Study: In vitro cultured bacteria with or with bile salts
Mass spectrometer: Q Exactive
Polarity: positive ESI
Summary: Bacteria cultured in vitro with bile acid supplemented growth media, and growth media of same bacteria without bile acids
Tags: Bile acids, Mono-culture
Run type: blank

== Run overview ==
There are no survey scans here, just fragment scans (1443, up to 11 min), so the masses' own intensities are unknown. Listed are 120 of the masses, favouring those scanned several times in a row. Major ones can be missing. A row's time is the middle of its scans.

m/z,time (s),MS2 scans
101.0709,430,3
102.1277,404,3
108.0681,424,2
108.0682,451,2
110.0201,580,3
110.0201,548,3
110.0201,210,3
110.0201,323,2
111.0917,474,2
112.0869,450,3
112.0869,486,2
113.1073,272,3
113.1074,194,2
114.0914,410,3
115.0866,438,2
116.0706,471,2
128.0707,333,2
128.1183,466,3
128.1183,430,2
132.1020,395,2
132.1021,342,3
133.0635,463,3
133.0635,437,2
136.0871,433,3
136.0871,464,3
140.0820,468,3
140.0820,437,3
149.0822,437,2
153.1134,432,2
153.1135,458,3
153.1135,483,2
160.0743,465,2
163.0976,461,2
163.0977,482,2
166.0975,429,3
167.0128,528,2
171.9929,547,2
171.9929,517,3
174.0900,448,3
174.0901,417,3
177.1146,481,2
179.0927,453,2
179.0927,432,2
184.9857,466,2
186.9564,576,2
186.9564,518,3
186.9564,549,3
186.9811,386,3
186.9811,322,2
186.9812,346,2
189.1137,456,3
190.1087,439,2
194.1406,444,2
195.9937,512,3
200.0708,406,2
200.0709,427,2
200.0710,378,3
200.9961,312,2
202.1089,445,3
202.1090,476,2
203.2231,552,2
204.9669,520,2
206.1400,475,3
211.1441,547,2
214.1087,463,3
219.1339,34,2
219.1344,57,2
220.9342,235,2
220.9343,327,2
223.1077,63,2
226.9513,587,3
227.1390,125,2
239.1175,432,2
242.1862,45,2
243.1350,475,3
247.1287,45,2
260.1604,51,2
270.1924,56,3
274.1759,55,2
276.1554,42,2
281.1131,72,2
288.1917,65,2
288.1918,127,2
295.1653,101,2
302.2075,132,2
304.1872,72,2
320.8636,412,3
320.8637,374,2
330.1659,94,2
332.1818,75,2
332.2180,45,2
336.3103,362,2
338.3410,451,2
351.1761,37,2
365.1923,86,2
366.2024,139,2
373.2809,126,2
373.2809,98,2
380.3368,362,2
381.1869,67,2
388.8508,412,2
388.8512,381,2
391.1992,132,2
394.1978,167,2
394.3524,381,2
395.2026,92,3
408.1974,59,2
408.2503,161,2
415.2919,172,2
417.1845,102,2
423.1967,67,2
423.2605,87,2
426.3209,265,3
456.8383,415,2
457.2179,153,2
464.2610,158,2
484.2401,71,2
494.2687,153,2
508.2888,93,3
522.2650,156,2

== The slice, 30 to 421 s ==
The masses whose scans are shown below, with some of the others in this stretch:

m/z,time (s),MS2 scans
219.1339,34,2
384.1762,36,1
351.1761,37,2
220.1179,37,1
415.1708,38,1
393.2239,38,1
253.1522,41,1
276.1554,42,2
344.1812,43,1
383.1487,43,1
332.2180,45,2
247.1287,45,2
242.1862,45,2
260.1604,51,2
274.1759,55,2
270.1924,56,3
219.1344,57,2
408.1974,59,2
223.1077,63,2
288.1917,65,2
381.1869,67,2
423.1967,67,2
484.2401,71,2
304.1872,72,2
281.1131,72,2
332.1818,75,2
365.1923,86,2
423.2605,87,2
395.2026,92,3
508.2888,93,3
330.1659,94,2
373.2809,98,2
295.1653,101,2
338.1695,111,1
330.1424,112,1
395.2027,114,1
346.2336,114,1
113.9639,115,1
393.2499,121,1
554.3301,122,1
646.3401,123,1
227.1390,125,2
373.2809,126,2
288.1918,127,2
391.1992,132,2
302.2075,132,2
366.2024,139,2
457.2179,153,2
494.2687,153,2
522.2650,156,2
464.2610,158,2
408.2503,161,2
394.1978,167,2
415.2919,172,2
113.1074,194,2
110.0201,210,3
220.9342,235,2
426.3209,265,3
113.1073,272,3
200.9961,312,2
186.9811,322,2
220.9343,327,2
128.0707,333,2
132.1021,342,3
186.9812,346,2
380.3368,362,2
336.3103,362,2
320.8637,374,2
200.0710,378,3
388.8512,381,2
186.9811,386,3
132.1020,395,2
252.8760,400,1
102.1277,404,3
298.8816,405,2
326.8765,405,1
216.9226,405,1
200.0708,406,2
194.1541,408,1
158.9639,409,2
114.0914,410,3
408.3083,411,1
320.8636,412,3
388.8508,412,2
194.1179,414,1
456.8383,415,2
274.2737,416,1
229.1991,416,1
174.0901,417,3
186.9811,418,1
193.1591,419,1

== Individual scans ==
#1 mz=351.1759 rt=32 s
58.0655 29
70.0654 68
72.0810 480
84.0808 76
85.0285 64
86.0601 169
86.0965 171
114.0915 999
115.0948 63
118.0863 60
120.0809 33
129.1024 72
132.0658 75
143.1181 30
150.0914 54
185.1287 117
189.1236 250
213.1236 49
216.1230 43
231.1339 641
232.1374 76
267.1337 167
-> Likely formula C14H26N2O8 ([M+H]+, ion C14H27N2O8+). Confidence 0.81.
Fragment ions: 267.1337 C13H19N2O4+; 231.1339 C10H19N2O4+; 216.1230 C10H18NO4+; 213.1236 C10H17N2O3+; 189.1236 C8H17N2O3+; 185.1287 C9H17N2O2+; 150.0914 C9H12NO+; 132.0658 C5H10NO3+; 129.1024 C6H13N2O+; 118.0863 C5H12NO2+; 114.0915 C6H12NO+; 86.0965 C5H12N+; 86.0601 C4H8NO+; 85.0285 C4H5O2+; 84.0808 C5H10N+; 72.0810 C4H10N+; 70.0654 C4H8N+
Possible structures for C14H26N2O8 [M+H]+ (probability): CC(NC(=O)C(NC1OC(CO)C(O)C(O)C1O)C(C)C)C(=O)O (in silico) (0.10); other (0.90)

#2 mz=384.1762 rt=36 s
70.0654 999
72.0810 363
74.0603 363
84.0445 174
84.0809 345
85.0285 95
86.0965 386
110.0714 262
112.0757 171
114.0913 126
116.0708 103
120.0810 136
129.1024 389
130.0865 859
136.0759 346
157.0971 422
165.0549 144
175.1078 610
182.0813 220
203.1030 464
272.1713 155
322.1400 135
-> [M+H]+ of C17H25N3O7; probably Thr-Thr-Tyr, CC(O)C(N)C(=O)NC(C(=O)NC(Cc1ccc(O)cc1)C(=O)O)C(C)O or a near isomer. Confidence 0.71.
Fragment ions: 322.1400 C15H20N3O5+ loss of C2H6O2; 203.1030 C8H15N2O4+; 182.0813 C9H12NO3+; 175.1078 C7H15N2O3+; 165.0549 C9H9O3+; 157.0971 C7H13N2O2+; 136.0759 C8H10NO+; 130.0865 C6H12NO2+; 129.1024 C6H13N2O+; 120.0810 C8H10N+; 116.0708 C5H10NO2+; 114.0913 C6H12NO+; 112.0757 C6H10NO+; 110.0714 C5H8N3+; 86.0965 C5H12N+; 85.0285 C4H5O2+; 84.0809 C5H10N+; 84.0445 C4H6NO+; 74.0603 C3H8NO+; 72.0810 C4H10N+; 70.0654 C4H8N+

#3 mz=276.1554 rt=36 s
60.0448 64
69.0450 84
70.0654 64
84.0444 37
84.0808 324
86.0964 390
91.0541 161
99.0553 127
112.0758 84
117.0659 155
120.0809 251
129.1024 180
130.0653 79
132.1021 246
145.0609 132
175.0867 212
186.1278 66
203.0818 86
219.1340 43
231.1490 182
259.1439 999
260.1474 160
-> Likely formula C11H21N3O5 ([M+H]+, ion C11H22N3O5+). Confidence 0.90.
Fragment ions: 219.1340 C9H19N2O4+ loss of C2H3NO; 175.0867 C10H11N2O+; 145.0609 C5H9N2O3+; 132.1021 C6H14NO2+; 130.0653 C9H8N+; 129.1024 C6H13N2O+; 120.0809 C8H10N+; 117.0659 C4H9N2O2+; 112.0758 C6H10NO+; 99.0553 C4H7N2O+; 91.0541 C7H7+; 86.0964 C5H12N+; 84.0808 C5H10N+; 70.0654 C4H8N+; 69.0450 C3H5N2+; 60.0448 C2H6NO+
Possible structures for C11H21N3O5 [M+H]+ (probability): Gly-Ser-Leu, CC(C)CC(NC(=O)C(CO)NC(=O)CN)C(=O)O (0.41); Gly-Ser-Ile, CCC(C)C(NC(=O)C(CO)NC(=O)CN)C(=O)O (0.06); other (0.53)

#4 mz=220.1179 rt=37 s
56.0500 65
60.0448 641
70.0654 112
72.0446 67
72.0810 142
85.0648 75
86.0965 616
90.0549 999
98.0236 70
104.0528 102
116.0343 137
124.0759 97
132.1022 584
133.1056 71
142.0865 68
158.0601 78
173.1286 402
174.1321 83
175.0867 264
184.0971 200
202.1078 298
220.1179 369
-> [M+H]+ of C9H17NO5, probably pantothenic acid, CC(C)(CO)C(O)C(=O)NCCC(=O)O. Confidence 0.82.
Fragment ions: 220.1179 precursor; 202.1078 C9H16NO4+ loss of H2O; 184.0971 C9H14NO3+ loss of 2 H2O; 142.0865 C7H12NO2+ loss of C2H6O3; 132.1022 C6H14NO2+ loss of C3H4O3; 124.0759 C7H10NO+; 116.0343 C4H6NO3+ from *C(=O)NCCC(=O)O; 98.0236 C4H4NO2+; 90.0549 C3H8NO2+; 86.0965 C5H12N+; 85.0648 C5H9O+; 72.0810 C4H10N+; 72.0446 C3H6NO+; 70.0654 C4H8N+; 60.0448 C2H6NO+; 56.0500 C3H6N+
Possible structures for C9H17NO5 [M+H]+ (probability): pantothenic acid, CC(C)(CO)C(O)C(=O)NCCC(=O)O (0.82); other (0.18)

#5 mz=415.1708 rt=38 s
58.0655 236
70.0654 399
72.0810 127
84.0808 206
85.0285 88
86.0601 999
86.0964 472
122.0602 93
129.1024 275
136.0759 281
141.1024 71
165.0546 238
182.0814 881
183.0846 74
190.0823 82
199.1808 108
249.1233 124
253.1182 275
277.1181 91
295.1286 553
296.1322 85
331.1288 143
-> Likely formula C18H26N2O9 ([M+H]+, ion C18H27N2O9+). Confidence 0.78.
Fragment ions: 331.1288 C17H19N2O5+; 295.1286 C14H19N2O5+; 277.1181 C14H17N2O4+; 253.1182 C12H17N2O4+; 249.1233 C13H17N2O3+; 199.1808 C11H23N2O+; 182.0814 C9H12NO3+; 165.0546 C9H9O3+; 141.1024 C7H13N2O+; 136.0759 C8H10NO+; 129.1024 C6H13N2O+; 122.0602 C7H8NO+; 86.0964 C5H12N+; 86.0601 C4H8NO+; 85.0285 C4H5O2+; 84.0808 C5H10N+; 72.0810 C4H10N+; 70.0654 C4H8N+; 58.0655 C3H8N+
Possible structures for C18H26N2O9 [M+H]+ (probability): CC(NC1OC(CO)C(O)C(O)C1O)C(=O)NC(Cc1ccc(O)cc1)C(=O)O (in silico) (0.13); other (0.87)

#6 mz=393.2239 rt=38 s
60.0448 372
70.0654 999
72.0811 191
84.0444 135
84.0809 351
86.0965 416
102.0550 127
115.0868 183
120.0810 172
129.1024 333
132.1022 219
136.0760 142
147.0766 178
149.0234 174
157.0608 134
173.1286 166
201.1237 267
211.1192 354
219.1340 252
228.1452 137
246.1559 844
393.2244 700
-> [M+H]+ of C18H28N6O4; a weak lead is Ala-Arg-Phe, CC(N)C(=O)NC(CCCN=C(N)N)C(=O)NC(Cc1ccccc1)C(=O)O or something close to it. Confidence 0.52.
Fragment ions: 393.2244 precursor; 246.1559 C9H20N5O3+; 228.1452 C9H18N5O2+; 219.1340 C9H19N2O4+; 211.1192 C9H15N4O2+; 201.1237 C9H17N2O3+; 173.1286 C8H17N2O2+; 157.0608 C6H9N2O3+; 149.0234 C8H5O3+; 147.0766 C5H11N2O3+; 136.0760 C8H10NO+; 132.1022 C6H14NO2+; 129.1024 C6H13N2O+; 120.0810 C8H10N+; 115.0868 C5H11N2O+; 102.0550 C4H8NO2+; 86.0965 C5H12N+; 84.0809 C5H10N+; 84.0444 C4H6NO+; 72.0811 C4H10N+; 70.0654 C4H8N+; 60.0448 C2H6NO+
Possible structures for C18H28N6O4 [M+H]+ (probability): Ala-Arg-Phe, CC(N)C(=O)NC(CCCN=C(N)N)C(=O)NC(Cc1ccccc1)C(=O)O (0.18); Phe-Ala-Arg, CC(NC(=O)C(N)Cc1ccccc1)C(=O)NC(CCCNC(=N)N)C(=O)O (0.12); other (0.70)

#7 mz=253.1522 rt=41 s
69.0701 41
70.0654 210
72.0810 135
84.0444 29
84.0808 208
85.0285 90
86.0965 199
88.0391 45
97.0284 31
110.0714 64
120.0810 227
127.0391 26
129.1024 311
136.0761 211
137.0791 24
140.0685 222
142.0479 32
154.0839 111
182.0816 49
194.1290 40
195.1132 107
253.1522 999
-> Likely formula C11H22N2O3 ([M+Na]+, ion C11H22N2NaO3+). Confidence 0.87. Likely class: Carboxylic acids and derivatives.
Fragment ions: 253.1522 precursor; 154.0839 C6H13NNaO2+ loss of C5H9NO; 142.0479 C4H9NNaO3+; 140.0685 C5H11NNaO2+; 136.0761 C8H10NO+; 129.1024 C6H13N2O+; 127.0391 C6H7O3+; 120.0810 C8H10N+; 97.0284 C5H5O2+; 88.0391 C3H6NO2+; 86.0965 C5H12N+; 85.0285 C4H5O2+; 84.0808 C5H10N+; 84.0444 C4H6NO+; 72.0810 C4H10N+; 70.0654 C4H8N+; 69.0701 C5H9+

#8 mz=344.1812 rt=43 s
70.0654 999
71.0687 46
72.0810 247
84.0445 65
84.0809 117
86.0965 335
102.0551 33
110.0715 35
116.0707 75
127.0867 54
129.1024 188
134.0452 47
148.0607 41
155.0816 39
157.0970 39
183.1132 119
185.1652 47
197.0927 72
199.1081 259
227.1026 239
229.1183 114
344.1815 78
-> [M+H]+ of C15H25N3O6; probably Pro-Glu-Val, CC(C)C(NC(=O)C(CCC(=O)O)NC(=O)C1CCCN1)C(=O)O or a near isomer. Confidence 0.72.
Fragment ions: 344.1815 precursor; 229.1183 C10H17N2O4+; 227.1026 C10H15N2O4+; 199.1081 C9H15N2O3+; 197.0927 C9H13N2O3+; 185.1652 C10H21N2O+; 183.1132 C9H15N2O2+; 148.0607 C5H10NO4+; 134.0452 C4H8NO4+; 129.1024 C6H13N2O+; 127.0867 C6H11N2O+; 116.0707 C5H10NO2+; 86.0965 C5H12N+; 84.0809 C5H10N+; 84.0445 C4H6NO+; 72.0810 C4H10N+; 70.0654 C4H8N+

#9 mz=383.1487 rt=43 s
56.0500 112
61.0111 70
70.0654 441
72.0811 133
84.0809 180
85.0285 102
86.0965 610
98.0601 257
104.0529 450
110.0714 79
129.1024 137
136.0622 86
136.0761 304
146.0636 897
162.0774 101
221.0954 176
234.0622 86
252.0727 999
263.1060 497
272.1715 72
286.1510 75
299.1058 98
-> Ion formula probably C15H23N6O4S+. This spectrum alone may not be enough to confirm it. Confidence 0.59.
Fragment ions: 299.1058 C13H19N2O4S+ loss of C2H4N4; 286.1510 C11H20N5O4+ loss of C4H3NS; 263.1060 C10H19N2O4S+; 252.0727 C9H10N5O4+; 234.0622 C9H8N5O3+; 221.0954 C8H17N2O3S+; 162.0774 C7H8N5+; 146.0636 C6H12NOS+; 136.0761 C8H10NO+; 136.0622 C5H6N5+; 129.1024 C6H13N2O+; 110.0714 C5H8N3+; 104.0529 C4H10NS+; 98.0601 C5H8NO+; 86.0965 C5H12N+; 85.0285 C4H5O2+; 84.0809 C5H10N+; 72.0811 C4H10N+; 70.0654 C4H8N+; 61.0111 C2H5S+; 56.0500 C3H6N+
Possible structures for C15H22N6O4S [M+H]+ (probability): CC(=O)NCCCSCC1OC(n2cnc3c(N)ncnc32)C(O)C1O (in silico) (0.12); other (0.88)

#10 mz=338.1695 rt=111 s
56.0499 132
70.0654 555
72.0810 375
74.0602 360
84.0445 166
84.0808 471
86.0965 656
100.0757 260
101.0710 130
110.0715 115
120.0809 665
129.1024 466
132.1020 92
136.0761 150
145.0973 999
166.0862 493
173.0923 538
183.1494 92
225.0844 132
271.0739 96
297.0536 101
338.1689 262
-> [M+H]+ of C16H23N3O5; a weak lead is Thr-Ala-Phe, CC(NC(=O)C(N)C(C)O)C(=O)NC(Cc1ccccc1)C(=O)O or something close to it. Confidence 0.52.
Fragment ions: 338.1689 precursor; 183.1494 C10H19N2O+; 173.0923 C7H13N2O3+; 166.0862 C9H12NO2+; 145.0973 C6H13N2O2+; 136.0761 C8H10NO+; 132.1020 C6H14NO2+; 129.1024 C6H13N2O+; 120.0809 C8H10N+; 110.0715 C5H8N3+; 101.0710 C4H9N2O+; 100.0757 C5H10NO+; 86.0965 C5H12N+; 84.0808 C5H10N+; 84.0445 C4H6NO+; 74.0602 C3H8NO+; 72.0810 C4H10N+; 70.0654 C4H8N+; 56.0499 C3H6N+
Possible structures for C16H23N3O5 [M+H]+ (probability): Thr-Ala-Phe, CC(NC(=O)C(N)C(C)O)C(=O)NC(Cc1ccccc1)C(=O)O (0.27); Ala-Thr-Phe, CC(N)C(=O)NC(C(=O)NC(Cc1ccccc1)C(=O)O)C(C)O (0.05); other (0.68)

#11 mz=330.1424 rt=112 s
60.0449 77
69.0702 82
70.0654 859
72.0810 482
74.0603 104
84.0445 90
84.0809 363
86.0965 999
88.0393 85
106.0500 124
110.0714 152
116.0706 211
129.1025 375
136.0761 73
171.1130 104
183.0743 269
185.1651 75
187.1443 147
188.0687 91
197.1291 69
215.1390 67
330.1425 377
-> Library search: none. No confident formula. Low-mass fragments fit 171.1130 C8H15N2O2+, 136.0761 C8H10NO+, 129.1025 C6H13N2O+, 116.0706 C5H10NO2+, 110.0714 C5H8N3+, 106.0500 C3H8NO3+, 88.0393 C3H6NO2+, 86.0965 C5H12N+, 84.0809 C5H10N+, 84.0445 C4H6NO+, 74.0603 C3H8NO+, 72.0810 C4H10N+, 70.0654 C4H8N+, 69.0702 C5H9+, 60.0449 C2H6NO+. Possible markers: 110.0714 (histidine immonium), 86.0965 (leucine or isoleucine immonium), 84.0809 (lysine or pipecolate immonium).

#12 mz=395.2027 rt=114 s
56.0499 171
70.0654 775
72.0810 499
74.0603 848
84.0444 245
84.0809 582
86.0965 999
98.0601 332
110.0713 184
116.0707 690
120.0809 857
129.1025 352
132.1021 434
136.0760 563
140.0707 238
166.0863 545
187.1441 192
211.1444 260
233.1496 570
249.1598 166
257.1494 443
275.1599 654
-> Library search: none. Formula candidates: C16H31N2O9+, score 0.49. Mass differences fit C6H10O5 to 233.1496. Low-mass fragments fit 140.0707 C7H10NO2+, 136.0760 C8H10NO+, 132.1021 C6H14NO2+, 129.1025 C6H13N2O+, 120.0809 C8H10N+, 116.0707 C5H10NO2+, 110.0713 C5H8N3+, 98.0601 C5H8NO+, 86.0965 C5H12N+, 84.0809 C5H10N+, 84.0444 C4H6NO+, 74.0603 C3H8NO+, 72.0810 C4H10N+, 70.0654 C4H8N+, 56.0499 C3H6N+. Possible markers: 136.0760 (tyrosine immonium), 120.0809 (phenylalanine immonium), 110.0713 (histidine immonium).

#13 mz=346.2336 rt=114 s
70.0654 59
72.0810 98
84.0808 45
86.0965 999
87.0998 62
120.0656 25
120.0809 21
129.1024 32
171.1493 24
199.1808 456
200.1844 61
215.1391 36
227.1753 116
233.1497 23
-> [M+H]+ of C16H31N3O5; a weak lead is Leu-Leu-Thr, CC(C)CC(N)C(=O)NC(CC(C)C)C(=O)NC(C(=O)O)C(C)O or something close to it. Confidence 0.51. Likely class: Polypeptides.
Fragment ions: 227.1753 C12H23N2O2+; 199.1808 C11H23N2O+; 86.0965 C5H12N+; 84.0808 C5H10N+; 72.0810 C4H10N+; 70.0654 C4H8N+

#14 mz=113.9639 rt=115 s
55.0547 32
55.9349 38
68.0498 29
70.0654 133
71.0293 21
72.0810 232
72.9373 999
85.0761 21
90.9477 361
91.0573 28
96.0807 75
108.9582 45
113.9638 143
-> Likely iron adduct ion: FeC2H4NO+. Confidence 0.97.

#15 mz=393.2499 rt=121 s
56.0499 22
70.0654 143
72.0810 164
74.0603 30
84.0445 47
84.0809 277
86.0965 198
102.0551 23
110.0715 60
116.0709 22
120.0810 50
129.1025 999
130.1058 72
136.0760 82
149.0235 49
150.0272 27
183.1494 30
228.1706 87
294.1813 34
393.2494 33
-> [M+H]+ of C20H32N4O4; a weak lead is Val-Lys-Phe, CC(C)C(N)C(=O)NC(CCCCN)C(=O)NC(Cc1ccccc1)C(=O)O or something close to it. Confidence 0.60.
Fragment ions: 393.2494 precursor; 228.1706 C11H22N3O2+; 149.0235 C8H5O3+; 136.0760 C8H10NO+; 129.1025 C6H13N2O+; 120.0810 C8H10N+; 110.0715 C5H8N3+; 86.0965 C5H12N+; 84.0809 C5H10N+; 84.0445 C4H6NO+; 72.0810 C4H10N+; 70.0654 C4H8N+

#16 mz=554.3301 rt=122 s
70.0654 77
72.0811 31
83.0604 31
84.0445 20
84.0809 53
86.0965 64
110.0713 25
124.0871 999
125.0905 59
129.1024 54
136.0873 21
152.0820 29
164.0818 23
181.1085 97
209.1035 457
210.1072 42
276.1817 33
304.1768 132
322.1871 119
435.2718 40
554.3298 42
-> Likely formula C25H43N7O7 ([M+H]+, ion C25H44N7O7+). Confidence 0.79. Likely class: Polypeptides.
Fragment ions: 554.3298 precursor; 209.1035 C9H13N4O2+; 181.1085 C8H13N4O+; 129.1024 C6H13N2O+; 124.0871 C6H10N3+; 86.0965 C5H12N+; 84.0809 C5H10N+; 70.0654 C4H8N+

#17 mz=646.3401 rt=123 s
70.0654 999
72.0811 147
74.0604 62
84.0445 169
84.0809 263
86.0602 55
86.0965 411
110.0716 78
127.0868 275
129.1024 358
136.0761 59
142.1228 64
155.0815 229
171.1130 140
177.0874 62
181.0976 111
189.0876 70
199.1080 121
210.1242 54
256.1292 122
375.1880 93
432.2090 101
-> Likely formula C27H47N7O11 ([M+H]+, ion C27H48N7O11+). Confidence 0.89.
Fragment ions: 432.2090 C17H30N5O8+; 256.1292 C11H18N3O4+; 210.1242 C10H16N3O2+; 199.1080 C9H15N2O3+; 181.0976 C9H13N2O2+; 177.0874 C6H13N2O4+; 171.1130 C8H15N2O2+; 155.0815 C7H11N2O2+; 142.1228 C8H16NO+; 136.0761 C8H10NO+; 129.1024 C6H13N2O+; 127.0868 C6H11N2O+; 110.0716 C5H8N3+; 86.0965 C5H12N+; 86.0602 C4H8NO+; 84.0809 C5H10N+; 84.0445 C4H6NO+; 74.0604 C3H8NO+; 72.0811 C4H10N+; 70.0654 C4H8N+

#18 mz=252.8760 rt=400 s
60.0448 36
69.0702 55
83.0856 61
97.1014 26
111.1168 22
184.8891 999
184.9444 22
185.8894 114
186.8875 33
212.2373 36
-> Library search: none. No confident formula.

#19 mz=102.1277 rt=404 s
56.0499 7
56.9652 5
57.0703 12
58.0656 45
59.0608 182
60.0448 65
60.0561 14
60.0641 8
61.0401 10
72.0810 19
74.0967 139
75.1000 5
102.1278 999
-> Ion formula C6H16N+; adduct and structure open.

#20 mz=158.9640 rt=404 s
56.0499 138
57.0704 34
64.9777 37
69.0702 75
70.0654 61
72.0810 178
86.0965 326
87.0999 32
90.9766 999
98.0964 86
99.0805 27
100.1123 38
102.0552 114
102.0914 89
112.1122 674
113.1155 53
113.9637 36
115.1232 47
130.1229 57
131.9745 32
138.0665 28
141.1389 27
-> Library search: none. No confident formula.

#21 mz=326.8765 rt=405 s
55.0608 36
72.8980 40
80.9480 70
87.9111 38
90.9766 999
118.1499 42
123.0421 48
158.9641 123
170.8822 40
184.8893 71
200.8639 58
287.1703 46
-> Likely inorganic or metal-containing ion. Confidence 0.80.

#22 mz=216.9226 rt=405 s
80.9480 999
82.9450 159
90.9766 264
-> Likely salt cluster ion: C2O2ClF3Na3+. Confidence 0.97.

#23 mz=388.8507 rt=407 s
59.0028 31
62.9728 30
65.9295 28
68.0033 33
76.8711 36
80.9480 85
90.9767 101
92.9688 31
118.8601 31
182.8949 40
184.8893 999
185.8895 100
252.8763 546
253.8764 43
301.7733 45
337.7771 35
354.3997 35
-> Likely inorganic or metal-containing ion. Confidence 0.80.

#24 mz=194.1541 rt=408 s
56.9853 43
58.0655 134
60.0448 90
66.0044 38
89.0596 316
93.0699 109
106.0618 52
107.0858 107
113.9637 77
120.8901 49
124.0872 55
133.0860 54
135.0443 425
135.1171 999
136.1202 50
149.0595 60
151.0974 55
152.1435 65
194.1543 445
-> Likely formula C12H19NO ([M+H]+, ion C12H20NO+). This scan alone may not settle the call. Confidence 0.79.
Fragment ions: 194.1543 precursor; 152.1435 C10H18N+ loss of C2H2O; 135.1171 C10H15+ loss of C2H5NO; 107.0858 C8H11+ loss of C4H9NO; 93.0699 C7H9+; 60.0448 C2H6NO+; 58.0655 C3H8N+

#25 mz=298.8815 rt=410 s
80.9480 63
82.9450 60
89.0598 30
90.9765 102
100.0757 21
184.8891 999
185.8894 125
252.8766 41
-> Likely inorganic or metal-containing ion. Confidence 0.80.

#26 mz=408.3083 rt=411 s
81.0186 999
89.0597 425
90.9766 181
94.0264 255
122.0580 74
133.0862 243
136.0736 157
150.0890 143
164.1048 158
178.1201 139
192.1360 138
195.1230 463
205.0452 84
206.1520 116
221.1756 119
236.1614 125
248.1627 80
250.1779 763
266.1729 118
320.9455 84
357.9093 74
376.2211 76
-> Ion formula probably C22H43NNaO4+. Confidence 0.67.
Fragment ions: 266.1729 C13H25NNaO3+; 250.1779 C13H25NNaO2+; 248.1627 C13H23NNaO2+; 236.1614 C12H23NNaO2+; 221.1756 C11H25O4+; 206.1520 C11H21NNaO+; 192.1360 C10H19NNaO+; 178.1201 C9H17NNaO+; 164.1048 C8H15NNaO+; 150.0890 C7H13NNaO+; 136.0736 C6H11NNaO+; 122.0580 C5H9NNaO+; 94.0264 C3H5NNaO+

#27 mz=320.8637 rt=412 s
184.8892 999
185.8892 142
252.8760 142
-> Likely inorganic or metal-containing ion. Confidence 0.80.

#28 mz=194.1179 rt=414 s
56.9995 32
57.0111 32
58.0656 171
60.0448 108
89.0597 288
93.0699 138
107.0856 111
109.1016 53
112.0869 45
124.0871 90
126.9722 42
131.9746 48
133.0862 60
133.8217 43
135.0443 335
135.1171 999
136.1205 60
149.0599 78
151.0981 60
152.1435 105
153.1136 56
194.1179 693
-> Ion formula probably C11H16NO2+. Confidence 0.80.
Fragment ions: 194.1179 precursor; 149.0599 C9H9O2+ loss of C2H7N; 135.1171 C10H15+ loss of CHNO2; 135.0443 C8H7O2+ loss of C3H9N; 109.1016 C8H13+ loss of C3H3NO2; 107.0856 C8H11+ loss of C3H5NO2; 93.0699 C7H9+; 60.0448 C2H6NO+; 58.0656 C3H8N+

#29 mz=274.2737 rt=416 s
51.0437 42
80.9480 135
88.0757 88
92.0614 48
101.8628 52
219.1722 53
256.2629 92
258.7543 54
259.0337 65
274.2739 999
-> Ion formula C16H36NO2+; adduct and structure open.

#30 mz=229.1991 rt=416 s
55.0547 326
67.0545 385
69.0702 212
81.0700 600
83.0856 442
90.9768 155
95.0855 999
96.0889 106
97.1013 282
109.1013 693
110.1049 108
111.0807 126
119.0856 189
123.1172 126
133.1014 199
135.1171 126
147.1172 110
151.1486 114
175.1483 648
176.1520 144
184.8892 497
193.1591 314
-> Ion formula C13H26NO2+; adduct and structure open. Confidence 0.98. Likely class: Fatty Acyls. What was isolated is the M+1 isotope of that ion.

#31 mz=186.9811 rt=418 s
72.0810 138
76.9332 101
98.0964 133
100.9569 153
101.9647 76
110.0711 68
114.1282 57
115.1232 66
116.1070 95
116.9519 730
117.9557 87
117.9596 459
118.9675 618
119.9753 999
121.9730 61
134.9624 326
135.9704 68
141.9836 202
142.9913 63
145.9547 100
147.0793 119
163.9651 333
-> Likely inorganic or metal-containing ion. Confidence 0.80.

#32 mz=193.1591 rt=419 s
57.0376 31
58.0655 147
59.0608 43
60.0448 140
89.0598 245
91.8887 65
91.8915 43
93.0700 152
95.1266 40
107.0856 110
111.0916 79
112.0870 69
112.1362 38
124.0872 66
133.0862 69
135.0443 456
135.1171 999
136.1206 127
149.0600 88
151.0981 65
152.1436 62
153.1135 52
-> Likely formula C13H20O ([M+H]+, ion C13H21O+). This scan alone may not settle the call. Confidence 0.75.
Fragment ions: 135.1171 C10H15+ loss of C3H6O; 107.0856 C8H11+ loss of C5H10O; 93.0700 C7H9+
Possible structures for C13H20O [M+H]+ (probability): gamma-ionone, C=C1CCCC(C)(C)C1C=CC(C)=O (0.15); beta-ionone, CC(=O)C=CC1=C(C)CCCC1(C)C (0.08); Ionone, CC(=O)C=CC1C(C)=CCCC1(C)C (0.07); CC(=O)CCC1=C(C)C=CCC1(C)C (0.06); other (0.64)

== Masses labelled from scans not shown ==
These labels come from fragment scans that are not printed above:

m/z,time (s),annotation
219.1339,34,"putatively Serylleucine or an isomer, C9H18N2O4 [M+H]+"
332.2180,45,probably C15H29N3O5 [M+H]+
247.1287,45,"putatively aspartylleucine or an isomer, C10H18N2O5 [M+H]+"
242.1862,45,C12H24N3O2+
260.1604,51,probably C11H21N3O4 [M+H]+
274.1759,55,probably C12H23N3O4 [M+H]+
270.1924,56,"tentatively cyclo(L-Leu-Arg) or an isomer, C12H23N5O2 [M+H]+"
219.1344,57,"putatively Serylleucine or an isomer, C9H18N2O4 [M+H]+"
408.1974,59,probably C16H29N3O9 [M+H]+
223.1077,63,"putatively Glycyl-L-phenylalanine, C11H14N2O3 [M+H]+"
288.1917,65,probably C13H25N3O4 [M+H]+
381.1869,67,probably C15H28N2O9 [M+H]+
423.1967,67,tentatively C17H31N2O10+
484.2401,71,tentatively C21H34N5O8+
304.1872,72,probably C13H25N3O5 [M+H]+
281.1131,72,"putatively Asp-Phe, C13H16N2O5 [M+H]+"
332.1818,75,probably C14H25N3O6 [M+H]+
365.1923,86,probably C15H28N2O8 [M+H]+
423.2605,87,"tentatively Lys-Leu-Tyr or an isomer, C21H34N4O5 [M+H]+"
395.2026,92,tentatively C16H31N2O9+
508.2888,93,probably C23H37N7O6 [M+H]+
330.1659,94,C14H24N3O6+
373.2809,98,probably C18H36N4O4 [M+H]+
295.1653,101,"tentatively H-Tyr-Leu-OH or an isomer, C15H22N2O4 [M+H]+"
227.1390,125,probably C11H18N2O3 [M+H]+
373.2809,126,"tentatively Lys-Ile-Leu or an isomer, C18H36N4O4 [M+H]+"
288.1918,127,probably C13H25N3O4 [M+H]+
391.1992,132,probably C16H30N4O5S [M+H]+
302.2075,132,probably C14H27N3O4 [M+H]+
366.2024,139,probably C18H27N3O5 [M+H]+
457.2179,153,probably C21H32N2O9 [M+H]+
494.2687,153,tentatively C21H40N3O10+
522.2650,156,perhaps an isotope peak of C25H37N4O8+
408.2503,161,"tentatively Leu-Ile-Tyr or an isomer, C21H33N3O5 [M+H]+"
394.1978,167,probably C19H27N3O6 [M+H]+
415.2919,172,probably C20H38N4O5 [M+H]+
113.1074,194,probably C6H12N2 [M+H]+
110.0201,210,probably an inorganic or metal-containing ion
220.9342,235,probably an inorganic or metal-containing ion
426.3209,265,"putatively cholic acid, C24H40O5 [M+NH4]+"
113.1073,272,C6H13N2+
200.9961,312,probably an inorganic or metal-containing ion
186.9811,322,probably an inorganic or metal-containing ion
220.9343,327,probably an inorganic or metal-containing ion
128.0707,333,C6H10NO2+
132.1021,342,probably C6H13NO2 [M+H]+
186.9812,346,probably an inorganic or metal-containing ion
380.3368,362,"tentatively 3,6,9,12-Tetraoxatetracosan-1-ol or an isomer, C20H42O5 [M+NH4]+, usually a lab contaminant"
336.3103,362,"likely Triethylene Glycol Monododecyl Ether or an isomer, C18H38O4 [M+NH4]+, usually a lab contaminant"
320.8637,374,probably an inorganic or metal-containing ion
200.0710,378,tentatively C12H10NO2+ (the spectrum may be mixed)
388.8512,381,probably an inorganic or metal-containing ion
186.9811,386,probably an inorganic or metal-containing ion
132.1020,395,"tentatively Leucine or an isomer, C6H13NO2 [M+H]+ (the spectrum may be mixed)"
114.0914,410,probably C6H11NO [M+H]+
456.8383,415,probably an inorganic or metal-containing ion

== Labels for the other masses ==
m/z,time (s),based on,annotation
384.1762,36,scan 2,"likely Thr-Thr-Tyr or an isomer, C17H25N3O7 [M+H]+"
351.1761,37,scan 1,probably C14H26N2O8 [M+H]+
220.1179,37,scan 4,"likely pantothenic acid, C9H17NO5 [M+H]+"
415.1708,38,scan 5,probably C18H26N2O9 [M+H]+
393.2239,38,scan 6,"tentatively Ala-Arg-Phe or an isomer, C18H28N6O4 [M+H]+"
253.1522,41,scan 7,probably C11H22N2O3 [M+Na]+
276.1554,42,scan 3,probably C11H21N3O5 [M+H]+
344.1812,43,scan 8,"likely Pro-Glu-Val or an isomer, C15H25N3O6 [M+H]+"
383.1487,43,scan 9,tentatively C15H23N6O4S+
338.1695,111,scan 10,"tentatively Thr-Ala-Phe or an isomer, C16H23N3O5 [M+H]+"
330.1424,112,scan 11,unlabelled
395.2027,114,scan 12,unlabelled
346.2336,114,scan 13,"tentatively Leu-Leu-Thr or an isomer, C16H31N3O5 [M+H]+"
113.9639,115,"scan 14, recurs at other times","probably an iron adduct ion (perhaps background, or a peak's tail)"
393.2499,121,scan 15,"tentatively Val-Lys-Phe or an isomer, C20H32N4O4 [M+H]+"
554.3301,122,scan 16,probably C25H43N7O7 [M+H]+
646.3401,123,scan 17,probably C27H47N7O11 [M+H]+
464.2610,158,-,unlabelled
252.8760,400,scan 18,unlabelled
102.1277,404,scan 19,probably C6H16N+
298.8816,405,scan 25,probably an inorganic or metal-containing ion
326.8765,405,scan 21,probably an inorganic or metal-containing ion
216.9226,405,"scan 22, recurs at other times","probably a salt cluster ion (perhaps background, or a peak's tail)"
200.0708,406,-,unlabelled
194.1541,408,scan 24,probably C12H19NO [M+H]+
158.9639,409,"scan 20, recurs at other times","unlabelled (perhaps background, or a peak's tail)"
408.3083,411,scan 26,tentatively C22H43NNaO4+
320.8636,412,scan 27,probably an inorganic or metal-containing ion
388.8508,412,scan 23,probably an inorganic or metal-containing ion
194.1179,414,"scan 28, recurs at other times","tentatively C11H16NO2+ (perhaps background, or a peak's tail)"
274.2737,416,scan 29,probably C16H36NO2+
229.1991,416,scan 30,perhaps an isotope peak of C13H26NO2+
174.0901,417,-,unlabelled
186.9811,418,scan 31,probably an inorganic or metal-containing ion
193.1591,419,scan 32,probably C13H20O [M+H]+